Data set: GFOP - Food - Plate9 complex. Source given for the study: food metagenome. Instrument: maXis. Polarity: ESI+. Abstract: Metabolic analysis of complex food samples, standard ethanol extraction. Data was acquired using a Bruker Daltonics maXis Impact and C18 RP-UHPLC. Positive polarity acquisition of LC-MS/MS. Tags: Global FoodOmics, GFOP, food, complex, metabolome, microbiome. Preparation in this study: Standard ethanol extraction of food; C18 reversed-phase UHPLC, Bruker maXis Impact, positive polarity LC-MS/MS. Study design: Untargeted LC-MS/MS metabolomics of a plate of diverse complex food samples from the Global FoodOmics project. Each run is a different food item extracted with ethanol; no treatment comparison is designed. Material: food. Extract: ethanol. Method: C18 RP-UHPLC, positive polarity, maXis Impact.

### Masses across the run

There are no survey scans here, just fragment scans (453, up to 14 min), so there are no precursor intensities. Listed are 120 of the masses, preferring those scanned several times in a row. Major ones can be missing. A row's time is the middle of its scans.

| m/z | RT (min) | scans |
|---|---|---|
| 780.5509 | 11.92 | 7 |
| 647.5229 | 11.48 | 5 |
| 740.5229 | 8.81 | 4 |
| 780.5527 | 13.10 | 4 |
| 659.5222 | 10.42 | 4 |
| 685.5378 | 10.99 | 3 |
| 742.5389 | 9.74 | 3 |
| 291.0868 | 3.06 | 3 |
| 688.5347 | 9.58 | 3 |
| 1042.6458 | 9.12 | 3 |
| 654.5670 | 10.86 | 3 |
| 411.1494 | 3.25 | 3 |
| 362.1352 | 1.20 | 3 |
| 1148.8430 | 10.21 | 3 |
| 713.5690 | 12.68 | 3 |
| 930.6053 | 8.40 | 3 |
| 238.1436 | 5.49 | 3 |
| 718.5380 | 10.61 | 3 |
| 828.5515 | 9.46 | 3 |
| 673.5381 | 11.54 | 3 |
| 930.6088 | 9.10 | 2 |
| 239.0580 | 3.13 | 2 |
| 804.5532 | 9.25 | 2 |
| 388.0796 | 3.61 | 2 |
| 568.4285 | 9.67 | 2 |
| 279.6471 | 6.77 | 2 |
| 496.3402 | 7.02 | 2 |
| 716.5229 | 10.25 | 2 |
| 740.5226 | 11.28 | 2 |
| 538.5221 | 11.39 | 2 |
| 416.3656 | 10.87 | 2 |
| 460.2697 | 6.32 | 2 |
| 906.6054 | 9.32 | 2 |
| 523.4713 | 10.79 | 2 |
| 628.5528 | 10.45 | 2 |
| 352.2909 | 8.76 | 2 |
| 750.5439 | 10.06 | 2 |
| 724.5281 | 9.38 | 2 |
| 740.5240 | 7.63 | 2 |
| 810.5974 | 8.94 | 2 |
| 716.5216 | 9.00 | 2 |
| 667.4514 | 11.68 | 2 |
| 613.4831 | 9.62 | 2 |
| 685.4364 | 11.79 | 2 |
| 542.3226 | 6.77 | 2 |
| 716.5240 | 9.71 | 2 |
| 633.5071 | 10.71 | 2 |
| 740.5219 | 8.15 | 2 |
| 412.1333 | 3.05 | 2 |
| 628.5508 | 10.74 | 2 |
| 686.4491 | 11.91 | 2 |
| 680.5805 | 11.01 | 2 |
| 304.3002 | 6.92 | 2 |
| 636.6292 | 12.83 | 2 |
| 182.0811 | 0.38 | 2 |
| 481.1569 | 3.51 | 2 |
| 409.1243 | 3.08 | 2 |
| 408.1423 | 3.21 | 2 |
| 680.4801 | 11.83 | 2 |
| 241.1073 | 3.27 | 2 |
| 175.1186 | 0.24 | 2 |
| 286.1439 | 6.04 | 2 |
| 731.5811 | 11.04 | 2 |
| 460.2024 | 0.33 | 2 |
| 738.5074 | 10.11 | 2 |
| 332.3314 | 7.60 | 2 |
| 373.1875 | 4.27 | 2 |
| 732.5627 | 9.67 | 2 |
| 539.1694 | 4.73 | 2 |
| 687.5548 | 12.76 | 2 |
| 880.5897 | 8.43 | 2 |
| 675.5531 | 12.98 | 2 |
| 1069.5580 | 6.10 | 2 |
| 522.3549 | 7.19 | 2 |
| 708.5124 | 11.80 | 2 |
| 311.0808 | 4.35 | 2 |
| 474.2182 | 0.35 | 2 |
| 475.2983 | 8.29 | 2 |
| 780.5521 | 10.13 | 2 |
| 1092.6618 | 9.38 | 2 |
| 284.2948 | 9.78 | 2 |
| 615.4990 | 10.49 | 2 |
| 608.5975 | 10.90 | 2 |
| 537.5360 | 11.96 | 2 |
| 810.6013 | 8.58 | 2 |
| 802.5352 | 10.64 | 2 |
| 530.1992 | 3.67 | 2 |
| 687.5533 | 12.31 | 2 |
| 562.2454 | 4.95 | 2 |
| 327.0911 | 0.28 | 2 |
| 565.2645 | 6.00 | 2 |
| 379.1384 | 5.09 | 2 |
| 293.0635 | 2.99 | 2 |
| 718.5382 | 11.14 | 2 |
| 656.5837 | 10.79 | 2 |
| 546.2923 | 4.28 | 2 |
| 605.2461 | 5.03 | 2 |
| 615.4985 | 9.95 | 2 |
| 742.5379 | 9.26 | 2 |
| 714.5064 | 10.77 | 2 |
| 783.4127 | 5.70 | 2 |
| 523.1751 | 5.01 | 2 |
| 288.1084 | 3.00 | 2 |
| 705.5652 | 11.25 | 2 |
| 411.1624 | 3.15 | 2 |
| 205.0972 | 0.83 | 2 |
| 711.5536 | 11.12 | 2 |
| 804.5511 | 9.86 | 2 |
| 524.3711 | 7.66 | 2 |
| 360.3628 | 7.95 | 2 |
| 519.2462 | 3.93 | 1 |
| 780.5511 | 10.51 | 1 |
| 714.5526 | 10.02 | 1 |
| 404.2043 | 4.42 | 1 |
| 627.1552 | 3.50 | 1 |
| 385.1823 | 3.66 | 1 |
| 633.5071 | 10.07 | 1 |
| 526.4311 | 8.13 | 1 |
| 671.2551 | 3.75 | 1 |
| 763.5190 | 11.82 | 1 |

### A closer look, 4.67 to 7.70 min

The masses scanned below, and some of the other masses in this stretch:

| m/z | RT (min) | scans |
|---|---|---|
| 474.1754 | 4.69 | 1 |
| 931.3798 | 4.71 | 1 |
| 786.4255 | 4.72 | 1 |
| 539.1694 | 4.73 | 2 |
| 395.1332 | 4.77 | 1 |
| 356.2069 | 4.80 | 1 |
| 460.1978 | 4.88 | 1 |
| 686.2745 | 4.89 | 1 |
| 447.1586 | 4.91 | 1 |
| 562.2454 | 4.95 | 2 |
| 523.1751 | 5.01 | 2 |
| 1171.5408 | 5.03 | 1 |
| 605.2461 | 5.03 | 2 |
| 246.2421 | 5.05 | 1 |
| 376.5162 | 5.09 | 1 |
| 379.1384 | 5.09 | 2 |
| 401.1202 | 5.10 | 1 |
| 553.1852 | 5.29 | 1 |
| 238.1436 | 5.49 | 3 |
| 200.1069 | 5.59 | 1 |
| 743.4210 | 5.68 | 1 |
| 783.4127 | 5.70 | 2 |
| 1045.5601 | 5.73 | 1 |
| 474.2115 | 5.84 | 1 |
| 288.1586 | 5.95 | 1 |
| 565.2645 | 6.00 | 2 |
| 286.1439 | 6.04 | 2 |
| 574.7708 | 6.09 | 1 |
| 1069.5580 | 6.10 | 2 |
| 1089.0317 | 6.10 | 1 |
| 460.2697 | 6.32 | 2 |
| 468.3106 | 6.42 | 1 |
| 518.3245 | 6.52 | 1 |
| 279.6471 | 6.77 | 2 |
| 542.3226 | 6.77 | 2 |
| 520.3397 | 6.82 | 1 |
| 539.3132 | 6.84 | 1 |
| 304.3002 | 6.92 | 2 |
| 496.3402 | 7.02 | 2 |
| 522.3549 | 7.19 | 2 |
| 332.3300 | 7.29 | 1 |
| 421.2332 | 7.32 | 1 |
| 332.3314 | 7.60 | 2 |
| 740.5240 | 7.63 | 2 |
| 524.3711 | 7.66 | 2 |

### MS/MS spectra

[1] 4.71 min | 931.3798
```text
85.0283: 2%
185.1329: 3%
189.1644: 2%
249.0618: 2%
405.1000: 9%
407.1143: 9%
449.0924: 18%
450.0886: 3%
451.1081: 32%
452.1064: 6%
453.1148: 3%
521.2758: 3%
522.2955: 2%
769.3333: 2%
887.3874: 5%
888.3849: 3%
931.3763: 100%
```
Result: Ion formula probably C41H64NaO22+. (p = 0.69).
Peak formulas, by exact mass: 85.0283 C4H5O2+ | 185.1329 C14H17+ | 407.1143 C14H24NaO12+ | 521.2758 C28H41O9+ | 887.3874 C40H64NaO20+ loss of CO2 | 931.3763 precursor

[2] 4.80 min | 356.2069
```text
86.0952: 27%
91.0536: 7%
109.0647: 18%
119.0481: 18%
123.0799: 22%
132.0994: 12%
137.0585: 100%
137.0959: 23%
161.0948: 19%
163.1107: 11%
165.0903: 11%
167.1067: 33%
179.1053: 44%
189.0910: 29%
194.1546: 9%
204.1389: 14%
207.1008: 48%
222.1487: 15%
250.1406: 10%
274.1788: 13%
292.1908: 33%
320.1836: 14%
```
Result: Ion C18H30NO6+, likely [M+H]+ of C18H29NO6; structure open. (p = 0.90).
Peak formulas, by exact mass: 86.0952 C5H12N+ | 91.0536 C7H7+ | 109.0647 C7H9O+ | 119.0481 C8H7O+ | 123.0799 C8H11O+ | 137.0585 C8H9O2+ | 137.0959 C9H13O+ | 161.0948 C11H13O+ | 163.1107 C11H15O+ | 165.0903 C10H13O2+ | 167.1067 C10H15O2+ | 179.1053 C11H15O2+ | 189.0910 C12H13O2+ | 207.1008 C12H15O3+ | 222.1487 C13H20NO2+ | 274.1788 C17H24NO2+ | 292.1908 C17H26NO3+ loss of CH2O2 + H2O | 320.1836 C18H26NO4+ loss of 2 H2O

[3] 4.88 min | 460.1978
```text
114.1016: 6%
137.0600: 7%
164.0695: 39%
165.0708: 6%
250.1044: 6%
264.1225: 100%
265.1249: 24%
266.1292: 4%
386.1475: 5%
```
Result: By mass alone: 137.0600 C8H9O2+, 114.1016 C5H12N3+. No confident formula. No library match.

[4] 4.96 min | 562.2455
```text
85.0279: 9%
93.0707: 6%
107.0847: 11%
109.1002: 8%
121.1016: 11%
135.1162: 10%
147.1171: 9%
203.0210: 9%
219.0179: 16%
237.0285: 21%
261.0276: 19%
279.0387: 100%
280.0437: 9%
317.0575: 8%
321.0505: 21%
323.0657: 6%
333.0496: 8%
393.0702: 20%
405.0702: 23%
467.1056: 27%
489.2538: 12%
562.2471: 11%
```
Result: By mass alone: 147.1171 C11H15+, 135.1162 C10H15+, 121.1016 C9H13+, 109.1002 C8H13+, 107.0847 C8H11+, 85.0279 C4H5O2+. No confident formula. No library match.

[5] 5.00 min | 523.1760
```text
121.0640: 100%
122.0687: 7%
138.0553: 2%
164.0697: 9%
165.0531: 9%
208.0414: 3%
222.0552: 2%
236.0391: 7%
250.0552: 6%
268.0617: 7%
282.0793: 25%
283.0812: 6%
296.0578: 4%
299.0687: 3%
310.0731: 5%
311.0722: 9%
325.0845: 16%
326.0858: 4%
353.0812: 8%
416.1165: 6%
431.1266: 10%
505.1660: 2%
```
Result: No confident formula. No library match.

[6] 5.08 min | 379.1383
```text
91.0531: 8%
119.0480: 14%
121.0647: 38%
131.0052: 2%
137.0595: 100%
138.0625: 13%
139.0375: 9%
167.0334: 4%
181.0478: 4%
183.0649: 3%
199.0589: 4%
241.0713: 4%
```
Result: Ion C19H23O8+, likely [M+H]+ of C19H22O8; structure open. (p = 0.90).
Peak formulas, by exact mass: 91.0531 C7H7+ | 119.0480 C8H7O+ | 121.0647 C8H9O+ | 137.0595 C8H9O2+
Candidates for C19H22O8 [M+H]+, with the chance of each: Oleuropein aglycone, CC=C1C(O)OC=C(C(=O)OC)C1CC(=O)OCCc1ccc(O)c(O)c1: 45% | 2-(3,4-Dihydroxyphenylethyl)-6-epi-elenaiate, COC(=O)C1=COC(C)C(C=O)C1CC(=O)OCCc1ccc(O)c(O)c1: 10% | oleuropein (aldehyde form), CC(=O)OC1=COC(C)C(C=O)C1CC(=O)OCCc1ccc(O)c(O)c1: 4% | COC(=O)CC1C(C(=O)OCCc2ccc(O)c(O)c2)=COC(C)C1C=O: 3% | not listed: 38%

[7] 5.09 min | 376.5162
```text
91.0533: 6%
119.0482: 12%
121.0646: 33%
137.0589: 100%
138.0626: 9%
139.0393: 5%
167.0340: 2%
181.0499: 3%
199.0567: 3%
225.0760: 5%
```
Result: By mass alone: 121.0646 C8H9O+, 91.0533 C7H7+. No confident formula. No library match.

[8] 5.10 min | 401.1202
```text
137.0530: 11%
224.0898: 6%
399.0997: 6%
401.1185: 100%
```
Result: Elutes with scan 6, and together they fit one molecule, C19H22O8, as [M+H]+ there and [M+Na]+ here. That would make the ion C19H22NaO8+.

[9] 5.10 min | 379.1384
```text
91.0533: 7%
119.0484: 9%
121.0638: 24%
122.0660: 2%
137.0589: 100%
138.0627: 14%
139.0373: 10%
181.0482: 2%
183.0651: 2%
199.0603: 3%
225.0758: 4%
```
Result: Ion C19H23O8+, likely [M+H]+ of C19H22O8; structure open. (p = 0.90).
Peak formulas, by exact mass: 91.0533 C7H7+ | 119.0484 C8H7O+ | 121.0638 C8H9O+ | 137.0589 C8H9O2+ | 225.0758 C11H13O5+
Candidates for C19H22O8 [M+H]+, with the chance of each: Oleuropein aglycone, CC=C1C(O)OC=C(C(=O)OC)C1CC(=O)OCCc1ccc(O)c(O)c1: 45% | 2-(3,4-Dihydroxyphenylethyl)-6-epi-elenaiate, COC(=O)C1=COC(C)C(C=O)C1CC(=O)OCCc1ccc(O)c(O)c1: 10% | oleuropein (aldehyde form), CC(=O)OC1=COC(C)C(C=O)C1CC(=O)OCCc1ccc(O)c(O)c1: 4% | COC(=O)CC1C(C(=O)OCCc2ccc(O)c(O)c2)=COC(C)C1C=O: 3% | not listed: 38%

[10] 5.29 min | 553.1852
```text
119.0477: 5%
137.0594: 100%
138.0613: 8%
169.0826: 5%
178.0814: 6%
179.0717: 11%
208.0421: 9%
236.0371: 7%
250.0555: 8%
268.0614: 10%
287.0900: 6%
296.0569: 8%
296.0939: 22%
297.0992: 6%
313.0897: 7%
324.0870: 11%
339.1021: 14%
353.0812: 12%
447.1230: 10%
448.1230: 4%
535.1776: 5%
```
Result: No confident formula. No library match.

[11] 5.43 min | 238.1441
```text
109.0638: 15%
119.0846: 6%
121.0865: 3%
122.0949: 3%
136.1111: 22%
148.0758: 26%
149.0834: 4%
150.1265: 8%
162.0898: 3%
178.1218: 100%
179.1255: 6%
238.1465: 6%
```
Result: Ion C13H20NO3+, likely [M+H]+ of C13H19NO3; structure open. (p = 0.85).
Peak formulas, by exact mass: 109.0638 C7H9O+ | 119.0846 C9H11+ | 136.1111 C9H14N+ | 148.0758 C9H10NO+ loss of C4H10O2 | 150.1265 C10H16N+ loss of C3H4O3 | 178.1218 C11H16NO+ loss of C2H4O2

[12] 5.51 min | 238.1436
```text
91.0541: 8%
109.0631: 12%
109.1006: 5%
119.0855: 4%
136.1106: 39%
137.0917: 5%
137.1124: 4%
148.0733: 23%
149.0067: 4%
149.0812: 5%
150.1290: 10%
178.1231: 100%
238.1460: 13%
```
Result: Ion C13H20NO3+, likely [M+H]+ of C13H19NO3; structure open. This scan alone may not settle the call. (p = 0.83).
Peak formulas, by exact mass: 91.0541 C7H7+ | 109.1006 C8H13+ | 119.0855 C9H11+ | 178.1231 C11H16NO+ loss of C2H4O2

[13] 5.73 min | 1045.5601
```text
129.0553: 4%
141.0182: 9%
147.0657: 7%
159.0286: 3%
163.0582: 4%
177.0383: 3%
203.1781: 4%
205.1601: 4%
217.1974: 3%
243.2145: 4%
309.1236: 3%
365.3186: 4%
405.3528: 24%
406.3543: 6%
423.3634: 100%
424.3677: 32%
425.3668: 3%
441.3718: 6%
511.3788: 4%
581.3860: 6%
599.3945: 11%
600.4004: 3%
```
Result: Ion C52H85O21+, likely [M+H]+ of C52H84O21; structure open.

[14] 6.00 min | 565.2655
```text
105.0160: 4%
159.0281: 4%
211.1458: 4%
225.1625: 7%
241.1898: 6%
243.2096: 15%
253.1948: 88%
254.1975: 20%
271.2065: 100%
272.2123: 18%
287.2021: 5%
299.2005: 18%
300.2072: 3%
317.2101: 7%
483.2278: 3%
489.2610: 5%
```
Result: Ion formula probably C29H41O11+.

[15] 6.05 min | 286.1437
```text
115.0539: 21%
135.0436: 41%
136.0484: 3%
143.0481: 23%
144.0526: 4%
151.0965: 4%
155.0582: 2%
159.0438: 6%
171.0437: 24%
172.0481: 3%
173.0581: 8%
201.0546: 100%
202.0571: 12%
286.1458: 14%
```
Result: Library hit: Piperine; C17H19NO3; [M+H]+; c12cc(C=CC=CC(=O)N3CCCCC3)ccc1OCO2. Belongs to Alkaloids and derivatives.
Peak formulas, by exact mass: 115.0539 C9H7+ | 135.0436 C8H7O2+ | 143.0481 C10H7O+ | 159.0438 C10H7O2+ | 171.0437 C11H7O2+ | 201.0546 C12H9O3+ (*C(=O)C=CC=Cc1ccc2c(c1)OCO2) | 286.1458 precursor

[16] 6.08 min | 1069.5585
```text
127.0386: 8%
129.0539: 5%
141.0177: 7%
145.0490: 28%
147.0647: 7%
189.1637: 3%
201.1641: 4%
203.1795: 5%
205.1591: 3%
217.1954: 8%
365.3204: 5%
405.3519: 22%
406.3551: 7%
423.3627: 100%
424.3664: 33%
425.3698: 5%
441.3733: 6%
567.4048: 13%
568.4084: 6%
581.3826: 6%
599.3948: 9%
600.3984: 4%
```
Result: [M+H]+ of C54H84O21; probably Soyasaponin bg, CC1=C(O)C(=O)CC(OC2CC(C)(C)CC3C4=CCC5C6(C)CCC(OC7OC(C(=O)O)C(O)C(O)C7OC7OC(CO)C(O)C(O)C7OC7OC(C)C(O)C(O)C7O)C(C)(CO)C6CCC5(C)C4(C)CCC23C)O1 or a near isomer. (p = 0.72).
Peak formulas, by exact mass: 127.0386 C6H7O3+ | 129.0539 C6H9O3+ | 141.0177 C6H5O4+ | 145.0490 C6H9O4+ | 147.0647 C6H11O4+ | 201.1641 C15H21+ | 203.1795 C15H23+ | 217.1954 C16H25+ | 365.3204 C27H41+ | 405.3519 C30H45+ | 423.3627 C30H47O+ | 441.3733 C30H49O2+ | 599.3948 C36H55O7+

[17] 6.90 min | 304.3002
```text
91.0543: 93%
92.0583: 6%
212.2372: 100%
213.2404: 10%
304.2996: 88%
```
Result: [M]+ of C21H38N: Benzododecinium, CCCCCCCCCCCC[N+](C)(C)Cc1ccccc1, or an isomer much like it. (p = 0.97). Class: Benzene and substituted derivatives.
Peak formulas, by exact mass: 91.0543 C7H7+ | 212.2372 C14H30N+ loss of C7H8 | 304.2996 precursor

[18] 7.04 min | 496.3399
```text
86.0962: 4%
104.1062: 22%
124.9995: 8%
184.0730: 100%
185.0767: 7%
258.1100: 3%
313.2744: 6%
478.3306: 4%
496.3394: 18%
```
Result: LPC 16:0, C24H50NO7P, [M+H]+; lysophosphatidylcholine by its class-specific fragments.
Peak formulas, by exact mass: 104.1062 C5H14NO+ | 124.9995 C2H6O4P+ | 184.0730 C5H15NO4P+ | 313.2744 C19H37O3+ | 496.3394 precursor

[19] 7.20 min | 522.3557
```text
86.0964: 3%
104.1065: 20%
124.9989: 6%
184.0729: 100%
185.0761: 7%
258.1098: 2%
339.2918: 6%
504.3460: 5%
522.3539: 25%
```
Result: lysophosphatidylcholine; LPC 18:1; C26H52NO7P; [M+H]+.
Peak formulas, by exact mass: 104.1065 C5H14NO+ | 124.9989 C2H6O4P+ | 184.0729 C5H15NO4P+ | 504.3460 C26H51NO6P+ loss of H2O | 522.3539 precursor

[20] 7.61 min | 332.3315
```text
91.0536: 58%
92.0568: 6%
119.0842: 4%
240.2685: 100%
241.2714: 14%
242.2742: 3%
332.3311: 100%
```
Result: [M]+ of C23H42N: Benzyl-dimethyl-tetradecylammonium, CCCCCCCCCCCCCC[N+](C)(C)Cc1ccccc1, or an isomer much like it. (p = 0.97). Class: Benzene and substituted derivatives.
Peak formulas, by exact mass: 91.0536 C7H7+ | 240.2685 C16H34N+ loss of C7H8 | 332.3311 precursor

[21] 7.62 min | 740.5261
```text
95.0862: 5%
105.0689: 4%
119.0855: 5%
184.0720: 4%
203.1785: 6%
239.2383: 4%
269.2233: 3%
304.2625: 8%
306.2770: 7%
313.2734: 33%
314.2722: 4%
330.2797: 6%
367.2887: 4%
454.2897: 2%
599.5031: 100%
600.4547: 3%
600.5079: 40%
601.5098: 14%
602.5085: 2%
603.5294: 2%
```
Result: Fragments are those of a phosphatidylethanolamine. Mass fits PE 36:4, C41H74NO8P, as [M+H]+.
Peak formulas, by exact mass: 95.0862 C7H11+ | 119.0855 C9H11+ | 203.1785 C15H23+ | 304.2625 C20H34NO+ | 306.2770 C20H36NO+ | 313.2734 C19H37O3+ | 330.2797 C22H36NO+ | 599.5031 C39H67O4+

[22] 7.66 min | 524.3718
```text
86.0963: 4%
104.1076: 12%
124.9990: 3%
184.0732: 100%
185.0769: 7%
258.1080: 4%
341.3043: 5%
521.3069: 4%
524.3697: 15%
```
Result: [M+H]+ of LPC 18:0, C26H54NO7P (rule-based lipid annotation).
Peak formulas, by exact mass: 86.0963 C5H12N+ | 104.1076 C5H14NO+ | 184.0732 C5H15NO4P+ | 341.3043 C21H41O3+ | 524.3697 precursor

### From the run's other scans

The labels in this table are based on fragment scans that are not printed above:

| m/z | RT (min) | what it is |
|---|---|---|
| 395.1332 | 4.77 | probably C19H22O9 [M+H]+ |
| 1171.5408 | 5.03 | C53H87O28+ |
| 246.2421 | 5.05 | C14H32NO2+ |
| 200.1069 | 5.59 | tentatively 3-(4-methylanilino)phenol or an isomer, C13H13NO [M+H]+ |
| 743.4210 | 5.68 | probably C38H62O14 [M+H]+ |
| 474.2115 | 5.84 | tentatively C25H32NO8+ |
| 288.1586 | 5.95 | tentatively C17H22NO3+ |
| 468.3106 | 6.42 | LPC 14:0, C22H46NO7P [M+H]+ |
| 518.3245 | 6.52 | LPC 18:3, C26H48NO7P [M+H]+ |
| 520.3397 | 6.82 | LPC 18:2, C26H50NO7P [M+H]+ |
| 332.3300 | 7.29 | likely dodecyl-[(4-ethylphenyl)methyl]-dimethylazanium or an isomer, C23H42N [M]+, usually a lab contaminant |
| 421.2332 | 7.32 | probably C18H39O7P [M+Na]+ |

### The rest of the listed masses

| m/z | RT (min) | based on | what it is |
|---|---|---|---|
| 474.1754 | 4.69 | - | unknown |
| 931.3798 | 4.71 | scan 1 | tentatively C41H64NaO22+ |
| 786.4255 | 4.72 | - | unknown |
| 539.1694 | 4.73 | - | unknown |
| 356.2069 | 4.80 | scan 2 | probably C18H29NO6 [M+H]+ |
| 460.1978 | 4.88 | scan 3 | unknown |
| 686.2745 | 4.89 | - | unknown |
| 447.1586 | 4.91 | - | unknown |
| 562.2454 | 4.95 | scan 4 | unknown |
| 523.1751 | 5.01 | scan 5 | unknown |
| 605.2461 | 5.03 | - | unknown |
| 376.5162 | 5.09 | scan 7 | unknown |
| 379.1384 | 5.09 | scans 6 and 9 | probably C19H22O8 [M+H]+ |
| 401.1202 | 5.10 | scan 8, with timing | probably [M+Na]+ of the molecule that gives 379.1384 (C19H22O8) |
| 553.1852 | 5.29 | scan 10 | unknown |
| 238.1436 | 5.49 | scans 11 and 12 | probably C13H19NO3 [M+H]+ |
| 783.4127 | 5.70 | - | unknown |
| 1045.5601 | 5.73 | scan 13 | probably C52H84O21 [M+H]+ |
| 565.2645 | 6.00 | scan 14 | tentatively C29H41O11+ |
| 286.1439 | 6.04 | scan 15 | putatively Piperine, C17H19NO3 [M+H]+ |
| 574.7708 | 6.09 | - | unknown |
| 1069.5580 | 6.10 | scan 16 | likely Soyasaponin bg or an isomer, C54H84O21 [M+H]+ |
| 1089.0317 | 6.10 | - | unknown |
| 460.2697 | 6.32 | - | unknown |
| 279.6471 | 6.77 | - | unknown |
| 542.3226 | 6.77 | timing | probably [M+Na]+ of the molecule that gives 520.3397 (LPC 18:2) |
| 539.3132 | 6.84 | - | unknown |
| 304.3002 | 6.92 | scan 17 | Benzododecinium or an isomer, C21H38N [M]+, usually a lab contaminant |
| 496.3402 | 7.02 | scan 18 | LPC 16:0, C24H50NO7P [M+H]+ |
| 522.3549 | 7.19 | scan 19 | LPC 18:1, C26H52NO7P [M+H]+ |
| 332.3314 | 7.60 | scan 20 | Benzyl-dimethyl-tetradecylammonium or an isomer, C23H42N [M]+, usually a lab contaminant |
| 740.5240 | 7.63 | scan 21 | PE 36:4, C41H74NO8P [M+H]+ |
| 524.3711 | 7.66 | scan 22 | LPC 18:0, C26H54NO7P [M+H]+ |

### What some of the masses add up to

- At 5.09 min, 2 masses probably come from one molecule, C19H22O8: 379.1384 [M+H]+ and 401.1202 [M+Na]+.
- At 6.82 min, 2 masses probably come from one molecule, LPC 18:2 (C26H50NO7P): 520.3397 [M+H]+ and 542.3226 [M+Na]+.